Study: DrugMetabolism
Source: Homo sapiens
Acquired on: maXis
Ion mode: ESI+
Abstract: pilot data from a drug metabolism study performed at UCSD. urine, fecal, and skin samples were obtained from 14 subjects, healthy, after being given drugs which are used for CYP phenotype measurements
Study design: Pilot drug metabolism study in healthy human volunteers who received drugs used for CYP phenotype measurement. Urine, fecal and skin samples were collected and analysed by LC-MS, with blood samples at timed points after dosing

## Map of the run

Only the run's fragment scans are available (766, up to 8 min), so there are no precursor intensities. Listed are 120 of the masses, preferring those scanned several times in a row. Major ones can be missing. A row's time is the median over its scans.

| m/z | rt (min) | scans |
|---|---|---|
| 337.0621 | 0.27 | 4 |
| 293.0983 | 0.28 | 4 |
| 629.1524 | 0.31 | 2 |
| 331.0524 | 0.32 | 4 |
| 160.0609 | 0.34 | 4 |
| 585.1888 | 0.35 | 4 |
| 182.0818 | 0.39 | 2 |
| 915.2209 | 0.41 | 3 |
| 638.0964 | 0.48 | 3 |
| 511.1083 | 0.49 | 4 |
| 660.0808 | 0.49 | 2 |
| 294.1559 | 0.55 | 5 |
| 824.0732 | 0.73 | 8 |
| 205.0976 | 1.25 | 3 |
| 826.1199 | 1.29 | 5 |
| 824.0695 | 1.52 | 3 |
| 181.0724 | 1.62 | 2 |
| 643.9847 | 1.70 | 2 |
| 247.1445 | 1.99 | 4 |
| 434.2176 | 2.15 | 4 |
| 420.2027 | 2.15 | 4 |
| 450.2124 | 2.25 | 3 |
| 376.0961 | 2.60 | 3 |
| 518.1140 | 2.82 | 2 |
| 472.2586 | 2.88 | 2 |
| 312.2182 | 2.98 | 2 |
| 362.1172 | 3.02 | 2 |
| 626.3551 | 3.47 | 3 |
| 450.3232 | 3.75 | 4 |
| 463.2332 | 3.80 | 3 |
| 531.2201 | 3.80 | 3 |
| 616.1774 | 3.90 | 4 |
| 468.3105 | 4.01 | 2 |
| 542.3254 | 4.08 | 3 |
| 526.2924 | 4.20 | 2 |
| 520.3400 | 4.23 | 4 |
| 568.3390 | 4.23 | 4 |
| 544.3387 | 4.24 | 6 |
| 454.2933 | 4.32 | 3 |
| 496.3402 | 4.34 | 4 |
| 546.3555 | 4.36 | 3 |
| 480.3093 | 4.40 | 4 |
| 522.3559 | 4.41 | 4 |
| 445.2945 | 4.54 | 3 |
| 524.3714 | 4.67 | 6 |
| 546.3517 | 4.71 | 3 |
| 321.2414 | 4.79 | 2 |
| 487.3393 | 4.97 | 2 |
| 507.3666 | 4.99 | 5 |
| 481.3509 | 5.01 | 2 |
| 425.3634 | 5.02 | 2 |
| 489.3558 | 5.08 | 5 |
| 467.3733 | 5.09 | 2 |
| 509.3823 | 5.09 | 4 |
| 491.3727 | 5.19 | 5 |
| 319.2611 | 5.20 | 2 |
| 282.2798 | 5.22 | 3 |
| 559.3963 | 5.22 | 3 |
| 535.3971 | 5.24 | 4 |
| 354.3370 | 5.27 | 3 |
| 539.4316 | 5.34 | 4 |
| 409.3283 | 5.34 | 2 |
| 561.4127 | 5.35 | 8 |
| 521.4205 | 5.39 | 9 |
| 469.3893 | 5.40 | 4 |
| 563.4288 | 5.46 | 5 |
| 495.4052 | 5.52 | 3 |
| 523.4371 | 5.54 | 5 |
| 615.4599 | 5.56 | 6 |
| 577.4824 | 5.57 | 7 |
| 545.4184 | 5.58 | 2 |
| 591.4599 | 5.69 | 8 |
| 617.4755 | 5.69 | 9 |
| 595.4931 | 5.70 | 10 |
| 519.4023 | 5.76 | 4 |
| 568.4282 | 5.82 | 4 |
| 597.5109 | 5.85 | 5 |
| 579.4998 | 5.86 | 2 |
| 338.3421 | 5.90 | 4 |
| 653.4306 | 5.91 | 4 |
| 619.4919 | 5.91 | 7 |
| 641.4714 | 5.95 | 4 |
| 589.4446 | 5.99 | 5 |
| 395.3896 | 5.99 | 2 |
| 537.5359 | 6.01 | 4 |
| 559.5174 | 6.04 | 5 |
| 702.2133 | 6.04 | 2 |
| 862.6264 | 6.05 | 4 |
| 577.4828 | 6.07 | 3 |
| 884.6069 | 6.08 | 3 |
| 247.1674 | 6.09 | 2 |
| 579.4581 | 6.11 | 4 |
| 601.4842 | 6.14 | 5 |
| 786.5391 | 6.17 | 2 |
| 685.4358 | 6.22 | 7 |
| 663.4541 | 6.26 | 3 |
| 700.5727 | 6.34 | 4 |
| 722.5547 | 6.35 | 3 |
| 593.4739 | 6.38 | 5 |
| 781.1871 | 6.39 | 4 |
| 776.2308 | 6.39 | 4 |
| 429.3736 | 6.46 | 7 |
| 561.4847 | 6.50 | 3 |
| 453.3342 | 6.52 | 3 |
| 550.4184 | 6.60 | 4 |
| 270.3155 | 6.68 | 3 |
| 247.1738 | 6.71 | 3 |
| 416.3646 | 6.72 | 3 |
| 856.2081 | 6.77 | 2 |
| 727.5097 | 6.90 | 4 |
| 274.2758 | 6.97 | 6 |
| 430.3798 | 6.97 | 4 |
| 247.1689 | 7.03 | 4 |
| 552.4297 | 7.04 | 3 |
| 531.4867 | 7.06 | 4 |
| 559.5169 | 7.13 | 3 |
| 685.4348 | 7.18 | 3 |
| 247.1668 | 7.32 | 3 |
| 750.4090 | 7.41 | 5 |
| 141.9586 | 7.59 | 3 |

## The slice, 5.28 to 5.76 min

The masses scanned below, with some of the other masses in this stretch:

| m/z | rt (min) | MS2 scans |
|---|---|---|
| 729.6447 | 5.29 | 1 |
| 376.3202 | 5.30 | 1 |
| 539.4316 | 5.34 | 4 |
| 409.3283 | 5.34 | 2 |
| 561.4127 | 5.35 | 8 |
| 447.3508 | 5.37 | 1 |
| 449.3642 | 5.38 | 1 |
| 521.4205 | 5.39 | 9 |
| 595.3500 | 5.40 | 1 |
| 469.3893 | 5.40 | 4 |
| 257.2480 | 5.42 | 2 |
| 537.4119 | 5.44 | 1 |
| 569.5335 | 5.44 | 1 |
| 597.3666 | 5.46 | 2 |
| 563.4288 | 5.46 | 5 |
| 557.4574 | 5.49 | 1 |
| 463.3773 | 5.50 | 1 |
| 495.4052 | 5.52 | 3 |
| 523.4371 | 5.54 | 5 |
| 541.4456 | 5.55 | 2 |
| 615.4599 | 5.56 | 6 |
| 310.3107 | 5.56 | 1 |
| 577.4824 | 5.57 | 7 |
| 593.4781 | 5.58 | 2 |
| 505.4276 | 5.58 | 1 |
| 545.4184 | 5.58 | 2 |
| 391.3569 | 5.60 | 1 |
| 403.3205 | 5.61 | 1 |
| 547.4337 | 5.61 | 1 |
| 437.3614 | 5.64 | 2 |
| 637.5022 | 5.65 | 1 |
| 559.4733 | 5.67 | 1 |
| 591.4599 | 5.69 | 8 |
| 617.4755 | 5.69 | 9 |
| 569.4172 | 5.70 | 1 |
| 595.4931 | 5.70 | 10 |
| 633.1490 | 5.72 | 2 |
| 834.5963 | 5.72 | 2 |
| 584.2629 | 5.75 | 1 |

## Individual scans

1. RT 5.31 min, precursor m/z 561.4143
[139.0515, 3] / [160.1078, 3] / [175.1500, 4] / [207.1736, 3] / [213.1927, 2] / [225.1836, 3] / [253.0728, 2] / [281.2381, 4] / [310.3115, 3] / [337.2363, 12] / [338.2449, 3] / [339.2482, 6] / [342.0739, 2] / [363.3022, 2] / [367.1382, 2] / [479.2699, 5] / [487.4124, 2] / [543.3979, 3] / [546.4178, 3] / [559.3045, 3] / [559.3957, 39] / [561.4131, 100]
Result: Best ion formula, uncertain: C32H58NaO6+. This scan alone may not settle the call.

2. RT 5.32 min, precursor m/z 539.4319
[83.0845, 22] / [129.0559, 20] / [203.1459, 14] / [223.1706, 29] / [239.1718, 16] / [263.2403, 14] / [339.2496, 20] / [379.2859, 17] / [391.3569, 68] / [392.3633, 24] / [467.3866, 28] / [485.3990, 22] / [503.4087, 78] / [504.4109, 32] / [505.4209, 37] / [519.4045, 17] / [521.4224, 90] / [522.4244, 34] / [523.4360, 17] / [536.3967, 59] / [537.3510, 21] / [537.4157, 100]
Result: Best ion formula, uncertain: C32H59O6+.

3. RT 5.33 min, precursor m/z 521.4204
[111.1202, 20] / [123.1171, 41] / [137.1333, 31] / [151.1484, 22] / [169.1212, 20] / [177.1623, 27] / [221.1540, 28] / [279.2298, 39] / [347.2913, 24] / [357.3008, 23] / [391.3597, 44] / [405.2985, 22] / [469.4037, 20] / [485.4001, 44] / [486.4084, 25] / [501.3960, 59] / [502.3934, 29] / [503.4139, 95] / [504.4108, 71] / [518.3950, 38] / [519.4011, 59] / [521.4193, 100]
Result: Best ion formula, uncertain: C32H57O5+.

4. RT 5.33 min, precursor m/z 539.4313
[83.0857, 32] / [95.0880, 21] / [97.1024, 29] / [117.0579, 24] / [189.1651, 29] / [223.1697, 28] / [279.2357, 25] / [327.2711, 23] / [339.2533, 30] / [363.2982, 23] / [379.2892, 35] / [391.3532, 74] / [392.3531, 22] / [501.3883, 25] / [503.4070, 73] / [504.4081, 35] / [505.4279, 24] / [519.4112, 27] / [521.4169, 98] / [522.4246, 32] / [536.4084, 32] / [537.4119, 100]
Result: Best ion formula, uncertain: C32H59O6+. This scan alone may not settle the call.

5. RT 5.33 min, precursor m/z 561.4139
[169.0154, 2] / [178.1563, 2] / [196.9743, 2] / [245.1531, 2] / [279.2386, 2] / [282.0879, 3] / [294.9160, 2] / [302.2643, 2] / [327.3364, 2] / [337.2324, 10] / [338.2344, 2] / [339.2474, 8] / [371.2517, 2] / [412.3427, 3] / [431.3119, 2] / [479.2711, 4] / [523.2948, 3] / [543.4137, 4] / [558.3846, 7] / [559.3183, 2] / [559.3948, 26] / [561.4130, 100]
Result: Best ion formula, uncertain: C32H58NaO6+. This scan alone may not settle the call.

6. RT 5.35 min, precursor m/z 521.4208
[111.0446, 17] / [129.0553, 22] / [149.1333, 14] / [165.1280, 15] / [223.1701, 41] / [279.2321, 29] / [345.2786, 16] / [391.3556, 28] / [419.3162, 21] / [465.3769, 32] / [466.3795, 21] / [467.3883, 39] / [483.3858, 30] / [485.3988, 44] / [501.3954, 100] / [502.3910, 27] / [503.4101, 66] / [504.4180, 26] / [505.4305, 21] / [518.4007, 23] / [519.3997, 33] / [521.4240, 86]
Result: Best ion formula, uncertain: C32H57O5+. (p = 0.77).
Annotated peaks: m/z 521.4240 precursor | m/z 504.4180 C32H56O4+• | m/z 503.4101 C32H55O4+ (loss of H2O) | m/z 485.3988 C32H53O3+ (loss of 2 H2O) | m/z 467.3883 C32H51O2+ (loss of 3 H2O) | m/z 466.3795 C32H50O2+• | m/z 419.3162 C26H43O4+ | m/z 391.3556 C26H47O2+ | m/z 345.2786 C23H37O2+ | m/z 279.2321 C18H31O2+ | m/z 223.1701 C14H23O2+ | m/z 165.1280 C11H17O+ | m/z 149.1333 C11H17+ | m/z 129.0553 C6H9O3+ | m/z 111.0446 C6H7O2+

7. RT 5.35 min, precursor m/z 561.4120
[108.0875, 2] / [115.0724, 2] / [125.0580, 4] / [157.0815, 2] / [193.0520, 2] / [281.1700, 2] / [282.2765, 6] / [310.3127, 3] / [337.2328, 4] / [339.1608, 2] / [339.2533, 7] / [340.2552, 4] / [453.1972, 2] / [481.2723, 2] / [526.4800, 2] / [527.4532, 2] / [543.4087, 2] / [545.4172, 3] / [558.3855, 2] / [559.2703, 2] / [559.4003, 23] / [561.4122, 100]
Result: Best ion formula, uncertain: C32H58NaO6+. This scan alone may not settle the call.

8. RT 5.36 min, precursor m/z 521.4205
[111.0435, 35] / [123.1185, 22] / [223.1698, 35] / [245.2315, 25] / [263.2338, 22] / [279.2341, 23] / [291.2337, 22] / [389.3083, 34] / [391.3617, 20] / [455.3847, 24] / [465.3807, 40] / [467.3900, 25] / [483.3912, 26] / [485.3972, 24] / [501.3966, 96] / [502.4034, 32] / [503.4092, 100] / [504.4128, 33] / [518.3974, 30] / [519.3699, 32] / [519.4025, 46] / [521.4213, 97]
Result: Best ion formula, uncertain: C32H57O5+.

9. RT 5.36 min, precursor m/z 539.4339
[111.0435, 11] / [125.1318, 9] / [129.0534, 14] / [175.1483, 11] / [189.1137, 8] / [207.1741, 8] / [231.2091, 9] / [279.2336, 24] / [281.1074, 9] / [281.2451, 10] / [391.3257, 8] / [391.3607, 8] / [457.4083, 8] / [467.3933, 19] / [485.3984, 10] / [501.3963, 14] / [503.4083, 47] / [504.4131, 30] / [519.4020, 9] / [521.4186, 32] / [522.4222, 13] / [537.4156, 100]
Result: Best ion formula, uncertain: C32H59O6+. This scan alone may not settle the call.

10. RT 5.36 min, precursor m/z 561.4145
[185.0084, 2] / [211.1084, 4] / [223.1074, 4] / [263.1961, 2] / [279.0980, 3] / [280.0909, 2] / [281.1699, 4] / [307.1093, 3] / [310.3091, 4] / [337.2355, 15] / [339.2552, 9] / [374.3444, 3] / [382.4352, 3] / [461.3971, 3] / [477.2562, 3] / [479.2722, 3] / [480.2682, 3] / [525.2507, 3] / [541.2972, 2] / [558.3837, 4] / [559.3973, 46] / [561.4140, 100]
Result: Best ion formula, uncertain: C32H58NaO6+. This scan alone may not settle the call.

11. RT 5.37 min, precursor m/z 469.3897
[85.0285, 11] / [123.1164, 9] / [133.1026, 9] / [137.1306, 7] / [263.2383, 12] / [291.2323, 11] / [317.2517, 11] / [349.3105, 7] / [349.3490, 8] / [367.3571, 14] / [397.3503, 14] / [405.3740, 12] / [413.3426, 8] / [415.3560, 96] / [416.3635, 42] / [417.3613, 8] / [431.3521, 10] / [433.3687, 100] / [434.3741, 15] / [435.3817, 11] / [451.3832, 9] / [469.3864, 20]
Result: Best ion formula, uncertain: C28H53O5+. (p = 0.74).
Annotated peaks: m/z 469.3864 precursor | m/z 433.3687 C28H49O3+ (loss of 2 H2O) | m/z 416.3635 C28H48O2+• | m/z 415.3560 C28H47O2+ (loss of 3 H2O) | m/z 405.3740 C27H49O2+ (loss of CH2O2 + H2O) | m/z 367.3571 C24H47O2+ | m/z 349.3490 C24H45O+ | m/z 349.3105 C23H41O2+ | m/z 263.2383 C18H31O+ | m/z 123.1164 C9H15+ | m/z 85.0285 C4H5O2+

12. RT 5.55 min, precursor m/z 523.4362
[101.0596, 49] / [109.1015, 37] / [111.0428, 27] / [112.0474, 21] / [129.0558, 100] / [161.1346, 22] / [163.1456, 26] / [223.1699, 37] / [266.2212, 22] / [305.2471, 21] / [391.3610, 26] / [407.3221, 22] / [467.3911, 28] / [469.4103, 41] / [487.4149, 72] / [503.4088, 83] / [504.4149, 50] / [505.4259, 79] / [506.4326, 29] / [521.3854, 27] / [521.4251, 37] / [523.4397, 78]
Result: Best ion formula, uncertain: C32H59O5+. (p = 0.80).
Annotated peaks: m/z 523.4397 precursor | m/z 506.4326 C32H58O4+• | m/z 505.4259 C32H57O4+ (loss of H2O) | m/z 504.4149 C32H56O4+• | m/z 487.4149 C32H55O3+ (loss of 2 H2O) | m/z 305.2471 C20H33O2+ | m/z 223.1699 C14H23O2+ | m/z 129.0558 C6H9O3+ | m/z 109.1015 C8H13+ | m/z 101.0596 C5H9O2+

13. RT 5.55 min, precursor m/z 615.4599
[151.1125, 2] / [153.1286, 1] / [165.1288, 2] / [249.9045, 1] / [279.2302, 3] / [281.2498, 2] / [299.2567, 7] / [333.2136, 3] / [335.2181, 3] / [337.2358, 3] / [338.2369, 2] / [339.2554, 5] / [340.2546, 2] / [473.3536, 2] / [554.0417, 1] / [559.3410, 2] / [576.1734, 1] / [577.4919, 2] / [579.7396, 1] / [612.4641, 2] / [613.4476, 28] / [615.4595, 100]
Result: Best ion formula, uncertain: C36H64NaO6+.

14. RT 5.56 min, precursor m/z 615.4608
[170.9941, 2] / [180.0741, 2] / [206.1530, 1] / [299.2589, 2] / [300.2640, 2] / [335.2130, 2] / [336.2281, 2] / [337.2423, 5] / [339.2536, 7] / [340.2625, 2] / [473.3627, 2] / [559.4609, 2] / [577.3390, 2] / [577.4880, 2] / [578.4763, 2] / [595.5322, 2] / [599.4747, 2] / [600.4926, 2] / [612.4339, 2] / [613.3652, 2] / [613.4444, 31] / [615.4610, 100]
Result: Best ion formula, uncertain: C36H64NaO6+.

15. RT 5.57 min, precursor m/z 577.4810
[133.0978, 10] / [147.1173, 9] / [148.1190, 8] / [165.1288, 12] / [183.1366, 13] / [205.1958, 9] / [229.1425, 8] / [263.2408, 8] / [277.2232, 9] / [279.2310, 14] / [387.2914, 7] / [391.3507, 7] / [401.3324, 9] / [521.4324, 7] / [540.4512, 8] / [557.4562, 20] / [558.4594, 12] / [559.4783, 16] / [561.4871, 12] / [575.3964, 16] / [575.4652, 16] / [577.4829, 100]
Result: Best ion formula, uncertain: C36H65O5+. This scan alone may not settle the call.

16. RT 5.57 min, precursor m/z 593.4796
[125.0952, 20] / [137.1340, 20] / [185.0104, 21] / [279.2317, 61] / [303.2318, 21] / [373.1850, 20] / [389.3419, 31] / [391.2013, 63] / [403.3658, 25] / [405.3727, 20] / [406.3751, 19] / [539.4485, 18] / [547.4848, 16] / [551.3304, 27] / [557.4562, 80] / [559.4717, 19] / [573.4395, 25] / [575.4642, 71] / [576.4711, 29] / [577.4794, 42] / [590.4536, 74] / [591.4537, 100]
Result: Best ion formula, uncertain: C36H65O6+.

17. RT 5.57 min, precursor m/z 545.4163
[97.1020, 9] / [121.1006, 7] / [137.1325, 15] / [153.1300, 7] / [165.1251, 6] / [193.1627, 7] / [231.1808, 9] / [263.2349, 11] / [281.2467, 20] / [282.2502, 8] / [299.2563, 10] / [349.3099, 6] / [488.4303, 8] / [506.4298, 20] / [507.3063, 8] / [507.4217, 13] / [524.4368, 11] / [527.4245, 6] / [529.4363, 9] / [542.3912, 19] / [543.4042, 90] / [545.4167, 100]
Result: Best ion formula, uncertain: C32H58NaO5+. Another ion of the same compound would help confirm this.

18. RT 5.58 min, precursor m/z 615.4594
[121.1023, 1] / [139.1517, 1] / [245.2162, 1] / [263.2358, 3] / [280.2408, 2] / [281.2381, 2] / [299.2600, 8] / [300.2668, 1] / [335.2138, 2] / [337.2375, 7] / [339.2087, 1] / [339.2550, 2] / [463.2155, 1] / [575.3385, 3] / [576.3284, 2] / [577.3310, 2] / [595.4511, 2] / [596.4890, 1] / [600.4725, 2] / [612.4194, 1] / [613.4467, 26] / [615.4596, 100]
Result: Best ion formula, uncertain: C36H64NaO6+.

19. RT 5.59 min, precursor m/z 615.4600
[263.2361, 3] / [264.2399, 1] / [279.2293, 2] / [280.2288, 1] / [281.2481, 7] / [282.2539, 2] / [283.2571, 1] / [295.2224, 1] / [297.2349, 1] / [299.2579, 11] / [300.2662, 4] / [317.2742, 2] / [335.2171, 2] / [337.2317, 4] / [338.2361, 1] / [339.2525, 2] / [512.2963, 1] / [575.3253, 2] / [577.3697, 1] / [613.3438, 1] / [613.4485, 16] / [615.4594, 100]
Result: Best ion formula, uncertain: C38H63O6+. This scan alone may not settle the call.

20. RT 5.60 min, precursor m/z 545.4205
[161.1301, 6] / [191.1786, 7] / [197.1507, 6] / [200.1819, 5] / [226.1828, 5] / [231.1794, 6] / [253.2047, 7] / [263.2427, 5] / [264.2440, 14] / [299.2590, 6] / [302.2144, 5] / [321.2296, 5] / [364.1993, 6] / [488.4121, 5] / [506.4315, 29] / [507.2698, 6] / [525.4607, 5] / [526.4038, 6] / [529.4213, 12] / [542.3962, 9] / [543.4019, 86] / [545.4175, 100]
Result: Best ion formula, uncertain: C32H58NaO5+. Another ion of the same compound would help confirm this.

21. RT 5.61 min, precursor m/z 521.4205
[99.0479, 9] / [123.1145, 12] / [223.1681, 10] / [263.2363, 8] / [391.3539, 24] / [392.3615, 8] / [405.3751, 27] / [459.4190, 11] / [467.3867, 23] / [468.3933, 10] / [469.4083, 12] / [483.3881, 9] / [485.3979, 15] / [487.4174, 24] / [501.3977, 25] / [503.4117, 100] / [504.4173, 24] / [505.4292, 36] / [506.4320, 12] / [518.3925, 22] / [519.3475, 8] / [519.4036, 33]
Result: Best ion formula, uncertain: C32H57O5+.

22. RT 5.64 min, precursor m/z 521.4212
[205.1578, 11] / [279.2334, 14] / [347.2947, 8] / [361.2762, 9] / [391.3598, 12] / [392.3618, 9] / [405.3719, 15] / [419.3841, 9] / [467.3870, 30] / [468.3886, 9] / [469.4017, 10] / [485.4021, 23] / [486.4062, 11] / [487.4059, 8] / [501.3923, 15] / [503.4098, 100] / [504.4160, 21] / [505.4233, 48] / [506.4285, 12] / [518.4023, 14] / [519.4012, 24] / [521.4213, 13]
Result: Best ion formula, uncertain: C32H57O5+. (p = 0.55).
Annotated peaks: m/z 521.4213 precursor | m/z 503.4098 C32H55O4+ (loss of H2O) | m/z 486.4062 C32H54O3+• | m/z 485.4021 C32H53O3+ (loss of 2 H2O) | m/z 467.3870 C32H51O2+ (loss of 3 H2O) | m/z 405.3719 C27H49O2+ | m/z 391.3598 C26H47O2+ | m/z 361.2762 C23H37O3+ | m/z 347.2947 C23H39O2+ | m/z 279.2334 C18H31O2+ | m/z 205.1578 C14H21O+

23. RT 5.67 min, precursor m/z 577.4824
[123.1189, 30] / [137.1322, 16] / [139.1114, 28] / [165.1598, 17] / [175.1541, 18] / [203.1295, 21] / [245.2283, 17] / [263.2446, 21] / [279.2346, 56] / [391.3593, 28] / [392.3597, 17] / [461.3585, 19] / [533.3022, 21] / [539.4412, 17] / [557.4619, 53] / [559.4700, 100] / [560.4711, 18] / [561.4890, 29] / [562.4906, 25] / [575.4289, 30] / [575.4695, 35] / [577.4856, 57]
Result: Best ion formula, uncertain: C36H65O5+. This scan alone may not settle the call.

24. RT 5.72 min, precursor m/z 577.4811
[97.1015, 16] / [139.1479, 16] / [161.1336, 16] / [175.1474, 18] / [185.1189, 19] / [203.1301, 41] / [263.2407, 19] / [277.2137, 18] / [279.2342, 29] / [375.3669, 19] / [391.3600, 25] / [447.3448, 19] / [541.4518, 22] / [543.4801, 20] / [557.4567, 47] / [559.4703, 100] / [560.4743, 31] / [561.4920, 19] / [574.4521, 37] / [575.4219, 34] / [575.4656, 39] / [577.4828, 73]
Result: Best ion formula, uncertain: C36H65O5+. This scan alone may not settle the call.

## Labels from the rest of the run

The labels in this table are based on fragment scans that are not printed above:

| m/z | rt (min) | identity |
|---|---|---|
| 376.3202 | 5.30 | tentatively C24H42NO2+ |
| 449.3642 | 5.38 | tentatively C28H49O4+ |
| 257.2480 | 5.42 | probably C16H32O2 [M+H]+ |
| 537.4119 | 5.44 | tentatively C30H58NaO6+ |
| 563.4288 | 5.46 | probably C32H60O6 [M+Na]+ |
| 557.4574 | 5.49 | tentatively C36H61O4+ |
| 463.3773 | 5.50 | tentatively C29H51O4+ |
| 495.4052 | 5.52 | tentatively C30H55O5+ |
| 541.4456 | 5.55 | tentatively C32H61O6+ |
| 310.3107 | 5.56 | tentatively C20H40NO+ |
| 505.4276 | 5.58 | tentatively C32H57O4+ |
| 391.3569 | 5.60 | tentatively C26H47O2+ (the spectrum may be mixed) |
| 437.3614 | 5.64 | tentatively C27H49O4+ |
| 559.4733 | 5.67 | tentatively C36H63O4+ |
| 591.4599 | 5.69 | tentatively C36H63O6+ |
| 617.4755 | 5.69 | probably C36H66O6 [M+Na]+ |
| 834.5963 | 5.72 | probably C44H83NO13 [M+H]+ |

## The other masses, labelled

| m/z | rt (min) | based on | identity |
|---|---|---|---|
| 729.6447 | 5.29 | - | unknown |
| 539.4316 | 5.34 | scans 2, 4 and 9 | tentatively C32H59O6+ |
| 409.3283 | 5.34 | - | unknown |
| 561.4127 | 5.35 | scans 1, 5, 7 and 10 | tentatively C32H58NaO6+ |
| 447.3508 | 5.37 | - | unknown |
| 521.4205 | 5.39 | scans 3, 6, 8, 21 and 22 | tentatively C32H57O5+ |
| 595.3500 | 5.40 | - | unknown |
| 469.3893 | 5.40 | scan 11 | tentatively C28H53O5+ |
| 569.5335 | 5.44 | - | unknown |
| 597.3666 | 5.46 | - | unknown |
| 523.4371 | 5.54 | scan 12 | tentatively C32H59O5+ |
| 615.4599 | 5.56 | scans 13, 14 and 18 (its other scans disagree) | tentatively C36H64NaO6+ |
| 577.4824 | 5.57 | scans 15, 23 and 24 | tentatively C36H65O5+ |
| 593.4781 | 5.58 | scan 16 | tentatively C36H65O6+ |
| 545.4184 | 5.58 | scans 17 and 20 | tentatively C32H58NaO5+ |
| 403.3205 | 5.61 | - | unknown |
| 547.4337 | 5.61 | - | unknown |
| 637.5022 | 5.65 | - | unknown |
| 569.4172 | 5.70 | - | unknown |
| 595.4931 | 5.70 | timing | probably [M+H]+ of the molecule that gives 617.4755 (C36H66O6) |
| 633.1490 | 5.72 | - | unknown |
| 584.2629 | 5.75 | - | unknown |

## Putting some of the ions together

- At 5.69 min, 2 masses probably come from one molecule, C36H66O6: 617.4755 [M+Na]+ and 595.4931 [M+H]+.